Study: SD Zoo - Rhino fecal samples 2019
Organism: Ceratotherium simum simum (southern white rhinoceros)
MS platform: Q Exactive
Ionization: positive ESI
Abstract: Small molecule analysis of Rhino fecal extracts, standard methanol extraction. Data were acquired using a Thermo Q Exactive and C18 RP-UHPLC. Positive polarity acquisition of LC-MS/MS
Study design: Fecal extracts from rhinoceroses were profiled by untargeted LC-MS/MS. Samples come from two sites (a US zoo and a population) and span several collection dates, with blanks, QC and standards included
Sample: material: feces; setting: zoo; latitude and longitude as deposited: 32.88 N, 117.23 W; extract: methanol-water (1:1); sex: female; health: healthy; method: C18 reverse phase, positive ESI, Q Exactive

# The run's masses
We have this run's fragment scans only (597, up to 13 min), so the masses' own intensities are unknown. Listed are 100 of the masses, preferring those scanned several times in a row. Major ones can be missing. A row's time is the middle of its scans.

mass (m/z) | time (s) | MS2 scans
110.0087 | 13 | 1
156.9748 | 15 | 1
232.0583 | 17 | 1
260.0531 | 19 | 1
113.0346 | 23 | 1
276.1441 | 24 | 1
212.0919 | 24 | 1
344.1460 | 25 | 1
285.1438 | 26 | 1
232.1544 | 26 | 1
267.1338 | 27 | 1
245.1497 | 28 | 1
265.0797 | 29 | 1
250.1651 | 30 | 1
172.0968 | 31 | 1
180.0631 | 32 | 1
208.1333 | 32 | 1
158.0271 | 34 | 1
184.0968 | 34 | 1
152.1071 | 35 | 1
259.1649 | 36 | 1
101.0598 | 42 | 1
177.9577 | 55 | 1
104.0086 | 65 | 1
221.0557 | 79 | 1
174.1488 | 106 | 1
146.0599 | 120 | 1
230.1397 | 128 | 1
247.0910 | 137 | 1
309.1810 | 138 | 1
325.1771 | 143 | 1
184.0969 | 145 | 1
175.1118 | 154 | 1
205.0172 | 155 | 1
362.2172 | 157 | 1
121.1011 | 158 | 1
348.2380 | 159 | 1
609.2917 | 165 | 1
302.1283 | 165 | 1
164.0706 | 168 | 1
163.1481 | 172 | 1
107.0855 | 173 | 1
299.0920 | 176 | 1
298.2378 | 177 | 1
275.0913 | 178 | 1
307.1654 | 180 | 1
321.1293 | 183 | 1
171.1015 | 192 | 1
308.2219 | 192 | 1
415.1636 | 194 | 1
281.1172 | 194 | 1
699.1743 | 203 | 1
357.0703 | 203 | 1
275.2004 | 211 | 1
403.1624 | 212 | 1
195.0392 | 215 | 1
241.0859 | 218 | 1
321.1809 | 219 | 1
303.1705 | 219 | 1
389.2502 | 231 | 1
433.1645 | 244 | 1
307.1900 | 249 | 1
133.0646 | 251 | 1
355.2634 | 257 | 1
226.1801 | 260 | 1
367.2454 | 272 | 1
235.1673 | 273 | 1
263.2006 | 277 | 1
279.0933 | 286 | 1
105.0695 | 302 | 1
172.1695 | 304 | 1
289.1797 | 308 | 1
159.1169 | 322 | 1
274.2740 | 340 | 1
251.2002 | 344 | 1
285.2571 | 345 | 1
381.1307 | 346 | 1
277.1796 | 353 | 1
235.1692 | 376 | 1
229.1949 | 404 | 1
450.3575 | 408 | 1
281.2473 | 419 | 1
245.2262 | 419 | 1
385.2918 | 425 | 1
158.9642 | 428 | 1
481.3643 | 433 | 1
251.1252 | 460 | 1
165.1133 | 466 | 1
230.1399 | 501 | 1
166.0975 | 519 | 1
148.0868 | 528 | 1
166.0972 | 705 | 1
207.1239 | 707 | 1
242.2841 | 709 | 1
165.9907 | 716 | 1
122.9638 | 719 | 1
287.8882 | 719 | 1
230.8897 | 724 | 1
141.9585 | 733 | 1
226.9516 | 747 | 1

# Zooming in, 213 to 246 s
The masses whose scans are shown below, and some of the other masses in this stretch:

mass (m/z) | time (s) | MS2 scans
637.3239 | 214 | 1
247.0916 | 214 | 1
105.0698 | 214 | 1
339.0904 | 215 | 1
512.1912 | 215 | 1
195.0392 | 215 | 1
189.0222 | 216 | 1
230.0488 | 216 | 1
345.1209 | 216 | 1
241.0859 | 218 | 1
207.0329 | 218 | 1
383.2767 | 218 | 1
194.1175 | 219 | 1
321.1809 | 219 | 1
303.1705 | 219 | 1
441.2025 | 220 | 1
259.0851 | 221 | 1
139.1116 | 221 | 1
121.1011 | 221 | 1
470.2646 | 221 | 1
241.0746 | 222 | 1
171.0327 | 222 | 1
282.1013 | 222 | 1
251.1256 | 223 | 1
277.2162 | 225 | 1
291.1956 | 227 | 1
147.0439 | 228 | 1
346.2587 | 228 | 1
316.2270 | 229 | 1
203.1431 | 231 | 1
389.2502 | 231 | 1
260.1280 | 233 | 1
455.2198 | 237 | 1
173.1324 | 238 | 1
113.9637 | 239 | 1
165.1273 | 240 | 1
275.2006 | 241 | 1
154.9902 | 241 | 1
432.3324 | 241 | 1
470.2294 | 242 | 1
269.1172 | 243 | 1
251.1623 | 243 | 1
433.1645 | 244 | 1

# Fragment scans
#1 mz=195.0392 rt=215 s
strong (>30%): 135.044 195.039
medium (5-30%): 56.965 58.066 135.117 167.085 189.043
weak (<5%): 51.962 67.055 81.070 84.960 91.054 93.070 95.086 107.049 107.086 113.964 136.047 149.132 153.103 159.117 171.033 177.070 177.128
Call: No confident formula. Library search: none.

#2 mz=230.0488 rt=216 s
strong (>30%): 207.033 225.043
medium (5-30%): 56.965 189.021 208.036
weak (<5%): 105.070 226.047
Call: Likely siloxane background ion.

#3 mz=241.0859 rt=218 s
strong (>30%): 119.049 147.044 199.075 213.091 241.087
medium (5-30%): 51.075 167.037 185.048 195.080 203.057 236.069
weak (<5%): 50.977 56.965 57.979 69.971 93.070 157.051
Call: Likely formula C15H12O3 ([M+H]+, ion C15H13O3+).
Structure candidates for C15H12O3 [M+H]+, most likely first: 2,3-bis(4-hydroxyphenyl)prop-2-enal, O=CC(=Cc1ccc(O)cc1)c1ccc(O)cc1 (0.06); 3,3-bis(4-hydroxyphenyl)prop-2-enal, O=CC=C(c1ccc(O)cc1)c1ccc(O)cc1 (0.03); 3-(4-hydroxyphenyl)-1H-isochromen-7-ol, Oc1ccc(C2=Cc3ccc(O)cc3CO2)cc1 (0.03); other (0.88)
Annotated peaks: 93.070 C7H9+; 119.049 C8H7O+; 147.044 C9H7O2+ loss of C6H6O; 195.080 C14H11O+ loss of CH2O2; 199.075 C13H11O2+ loss of C2H2O; 213.091 C14H13O2+ loss of CO; 241.087 precursor

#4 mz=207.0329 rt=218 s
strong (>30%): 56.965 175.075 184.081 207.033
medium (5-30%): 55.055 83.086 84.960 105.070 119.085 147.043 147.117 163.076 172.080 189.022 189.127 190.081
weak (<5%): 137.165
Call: Reads as calcium adduct ion (CaC9H11O3+).

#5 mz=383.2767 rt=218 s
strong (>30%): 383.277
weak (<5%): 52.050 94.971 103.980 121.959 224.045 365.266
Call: Best ion formula, uncertain: C20H40NaO5+. This scan alone may not settle the call.

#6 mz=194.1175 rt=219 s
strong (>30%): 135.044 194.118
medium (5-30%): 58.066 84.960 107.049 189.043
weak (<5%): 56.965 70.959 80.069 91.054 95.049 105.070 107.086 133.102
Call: [M]+ of C11H16NO2; best candidate, uncertain: (4-carboxyphenyl)methyl-trimethylazanium, C[N+](C)(C)Cc1ccc(C(=O)O)cc1.
Structure candidates for C11H16NO2 [M]+, most likely first: (4-carboxyphenyl)methyl-trimethylazanium, C[N+](C)(C)Cc1ccc(C(=O)O)cc1 (0.56); (3-carboxyphenyl)methyl-trimethylazanium, C[N+](C)(C)Cc1cccc(C(=O)O)c1 (0.06); other (0.38)
Annotated peaks: 58.066 C3H8N+; 107.049 C7H7O+ loss of C4H9NO; 107.086 C8H11+ loss of C3H5NO2; 135.044 C8H7O2+ loss of C3H9N; 194.118 precursor

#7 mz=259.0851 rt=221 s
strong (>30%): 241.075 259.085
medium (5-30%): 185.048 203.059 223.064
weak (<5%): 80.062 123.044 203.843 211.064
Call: Likely metal adduct ion.

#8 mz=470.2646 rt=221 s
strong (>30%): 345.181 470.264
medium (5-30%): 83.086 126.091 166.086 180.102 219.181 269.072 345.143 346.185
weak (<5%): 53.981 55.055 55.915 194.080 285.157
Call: Best ion formula, uncertain: C26H36N3O5+. Possibly formed in the source.
Annotated peaks: 55.055 C4H7+; 83.086 C6H11+; 126.091 C7H12NO+; 166.086 C9H12NO2+; 180.102 C10H14NO2+; 345.181 C19H25N2O4+; 470.264 precursor

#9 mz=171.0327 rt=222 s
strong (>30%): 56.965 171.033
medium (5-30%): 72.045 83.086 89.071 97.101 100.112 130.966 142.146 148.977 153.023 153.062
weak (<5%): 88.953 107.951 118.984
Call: Neutral losses: H2O to 153.023. No confident formula. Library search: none.

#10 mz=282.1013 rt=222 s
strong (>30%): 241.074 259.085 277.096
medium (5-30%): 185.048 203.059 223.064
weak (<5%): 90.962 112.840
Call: Likely metal adduct ion.

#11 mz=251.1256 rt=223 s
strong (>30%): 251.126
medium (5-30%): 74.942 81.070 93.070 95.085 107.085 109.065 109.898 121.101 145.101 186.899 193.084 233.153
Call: Likely formula C12H20O4 ([M+Na]+, ion C12H20NaO4+). This scan alone may not settle the call.
Annotated peaks: 81.070 C6H9+; 93.070 C7H9+; 95.085 C7H11+; 107.085 C8H11+; 109.065 C7H9O+; 121.101 C9H13+; 145.101 C11H13+; 193.084 C9H14NaO3+ loss of C3H6O; 251.126 precursor

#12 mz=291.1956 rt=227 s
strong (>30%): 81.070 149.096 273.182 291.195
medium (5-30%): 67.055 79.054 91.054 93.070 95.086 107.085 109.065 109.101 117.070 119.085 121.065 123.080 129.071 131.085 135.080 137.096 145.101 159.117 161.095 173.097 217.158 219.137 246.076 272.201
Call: Ion formula C18H27O3+; adduct and structure open.
Annotated peaks: 67.055 C5H7+; 79.054 C6H7+; 81.070 C6H9+; 91.054 C7H7+; 93.070 C7H9+; 95.086 C7H11+; 107.085 C8H11+; 109.065 C7H9O+; 109.101 C8H13+; 117.070 C9H9+; 119.085 C9H11+; 121.065 C8H9O+; 123.080 C8H11O+; 129.071 C10H9+; 131.085 C10H11+; 135.080 C9H11O+; 137.096 C9H13O+; 145.101 C11H13+; 149.096 C10H13O+; 159.117 C12H15+; 161.095 C11H13O+; 173.097 C12H13O+; 217.158 C15H21O+ loss of C3H6O2; 291.195 precursor

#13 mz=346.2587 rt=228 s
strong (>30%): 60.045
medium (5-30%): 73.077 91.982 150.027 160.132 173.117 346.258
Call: Best ion formula, uncertain: C18H36NO5+. This scan alone may not settle the call.
Annotated peaks: 60.045 C2H6NO+; 160.132 C8H18NO2+; 173.117 C9H17O3+; 346.258 precursor

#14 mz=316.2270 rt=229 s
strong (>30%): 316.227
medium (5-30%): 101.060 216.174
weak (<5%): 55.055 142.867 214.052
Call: Likely formula C20H29NO2 ([M+H]+, ion C20H30NO2+).
Annotated peaks: 55.055 C4H7+; 101.060 C5H9O2+; 216.174 C15H22N+; 316.227 precursor

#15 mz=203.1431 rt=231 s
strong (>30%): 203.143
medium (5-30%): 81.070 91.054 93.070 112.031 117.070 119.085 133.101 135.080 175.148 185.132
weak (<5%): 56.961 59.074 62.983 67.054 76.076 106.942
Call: Ion formula C14H19O+; adduct and structure open.
Annotated peaks: 67.054 C5H7+; 81.070 C6H9+; 91.054 C7H7+; 93.070 C7H9+; 117.070 C9H9+ loss of C5H10O; 119.085 C9H11+ loss of C5H8O; 133.101 C10H13+ loss of C4H6O; 135.080 C9H11O+ loss of C5H8; 175.148 C13H19+ loss of CO; 185.132 C14H17+ loss of H2O; 203.143 precursor

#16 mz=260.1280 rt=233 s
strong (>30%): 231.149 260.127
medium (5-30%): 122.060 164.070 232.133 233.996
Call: Ion formula C15H18NO3+; adduct and structure open.
Structure candidates for C15H17NO3 [M+H]+, most likely first: 2-methyl-7-(4-oxocyclohexyl)-4H-1,4-benzoxazin-3-one, CC1Oc2cc(C3CCC(=O)CC3)ccc2NC1=O (0.10); 2-methyl-6-(4-oxocyclohexyl)-4H-1,4-benzoxazin-3-one, CC1Oc2ccc(C3CCC(=O)CC3)cc2NC1=O (0.04); other (0.86)
Annotated peaks: 122.060 C7H8NO+; 164.070 C9H10NO2+ loss of C6H8O; 232.133 C14H18NO2+ loss of CO; 260.127 precursor

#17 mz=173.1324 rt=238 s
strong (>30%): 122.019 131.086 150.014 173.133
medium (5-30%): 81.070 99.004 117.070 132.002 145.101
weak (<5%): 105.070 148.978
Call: Ion formula C13H17+; adduct and structure open.

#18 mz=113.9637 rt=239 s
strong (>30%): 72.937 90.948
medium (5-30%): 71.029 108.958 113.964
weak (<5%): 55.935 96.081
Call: Reads as iron adduct ion (FeC2H4NO+).

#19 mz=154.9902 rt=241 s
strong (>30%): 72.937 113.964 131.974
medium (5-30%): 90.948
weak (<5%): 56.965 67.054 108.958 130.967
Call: Likely inorganic or metal-containing ion.

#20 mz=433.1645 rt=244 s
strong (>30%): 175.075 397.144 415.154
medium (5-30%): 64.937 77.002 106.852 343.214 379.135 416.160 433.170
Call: Neutral losses: H2O to 415.154, 2 H2O to 397.144. Tentative formulas, best first: C26H25O6+ 0.88. Under C26H25O6+: assigned ions: 415.154 C26H23O5+, 397.144 C26H21O4+, 175.075 C11H11O2+. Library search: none.

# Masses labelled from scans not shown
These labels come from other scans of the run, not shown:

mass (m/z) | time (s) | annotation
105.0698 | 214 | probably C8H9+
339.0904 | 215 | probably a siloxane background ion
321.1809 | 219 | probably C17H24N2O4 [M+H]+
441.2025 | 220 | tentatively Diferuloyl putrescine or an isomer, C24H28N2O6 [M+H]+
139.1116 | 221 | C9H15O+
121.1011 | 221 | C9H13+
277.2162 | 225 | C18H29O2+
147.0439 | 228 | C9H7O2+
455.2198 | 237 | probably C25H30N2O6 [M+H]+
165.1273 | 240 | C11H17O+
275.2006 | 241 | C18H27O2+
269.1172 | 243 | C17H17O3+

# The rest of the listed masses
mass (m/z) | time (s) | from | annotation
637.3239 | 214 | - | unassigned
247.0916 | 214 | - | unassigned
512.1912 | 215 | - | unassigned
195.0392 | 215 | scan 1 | unassigned
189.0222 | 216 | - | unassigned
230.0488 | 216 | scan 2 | probably a siloxane background ion
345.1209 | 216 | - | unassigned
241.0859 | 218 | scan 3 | probably C15H12O3 [M+H]+
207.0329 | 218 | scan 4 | probably a calcium adduct ion
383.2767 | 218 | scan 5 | tentatively C20H40NaO5+
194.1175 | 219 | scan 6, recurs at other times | tentatively (4-carboxyphenyl)methyl-trimethylazanium, C11H16NO2 [M]+, usually a lab contaminant (perhaps background, or a peak's tail)
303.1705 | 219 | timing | probably [M+H-H2O]+ of the molecule that gives 321.1809 (C17H24N2O4)
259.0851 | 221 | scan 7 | probably a metal adduct ion
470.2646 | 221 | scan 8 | tentatively C26H36N3O5+
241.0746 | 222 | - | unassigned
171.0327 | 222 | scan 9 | unassigned
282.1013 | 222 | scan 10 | probably a metal adduct ion
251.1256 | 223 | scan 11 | probably C12H20O4 [M+Na]+
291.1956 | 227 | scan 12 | C18H27O3+
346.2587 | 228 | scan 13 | tentatively C18H36NO5+
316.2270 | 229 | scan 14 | probably C20H29NO2 [M+H]+
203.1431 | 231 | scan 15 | C14H19O+
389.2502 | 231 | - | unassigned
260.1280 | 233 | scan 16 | C15H18NO3+
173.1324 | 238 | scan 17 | probably C13H17+
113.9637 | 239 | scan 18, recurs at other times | probably an iron adduct ion (perhaps background, or a peak's tail)
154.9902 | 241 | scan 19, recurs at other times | probably an inorganic or metal-containing ion (perhaps background, or a peak's tail)
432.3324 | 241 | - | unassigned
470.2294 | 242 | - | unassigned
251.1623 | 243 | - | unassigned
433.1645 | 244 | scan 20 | unassigned

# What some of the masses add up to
- At 219 s, 2 masses probably come from one molecule, C17H24N2O4: 321.1809 [M+H]+ and 303.1705 [M+H-H2O]+.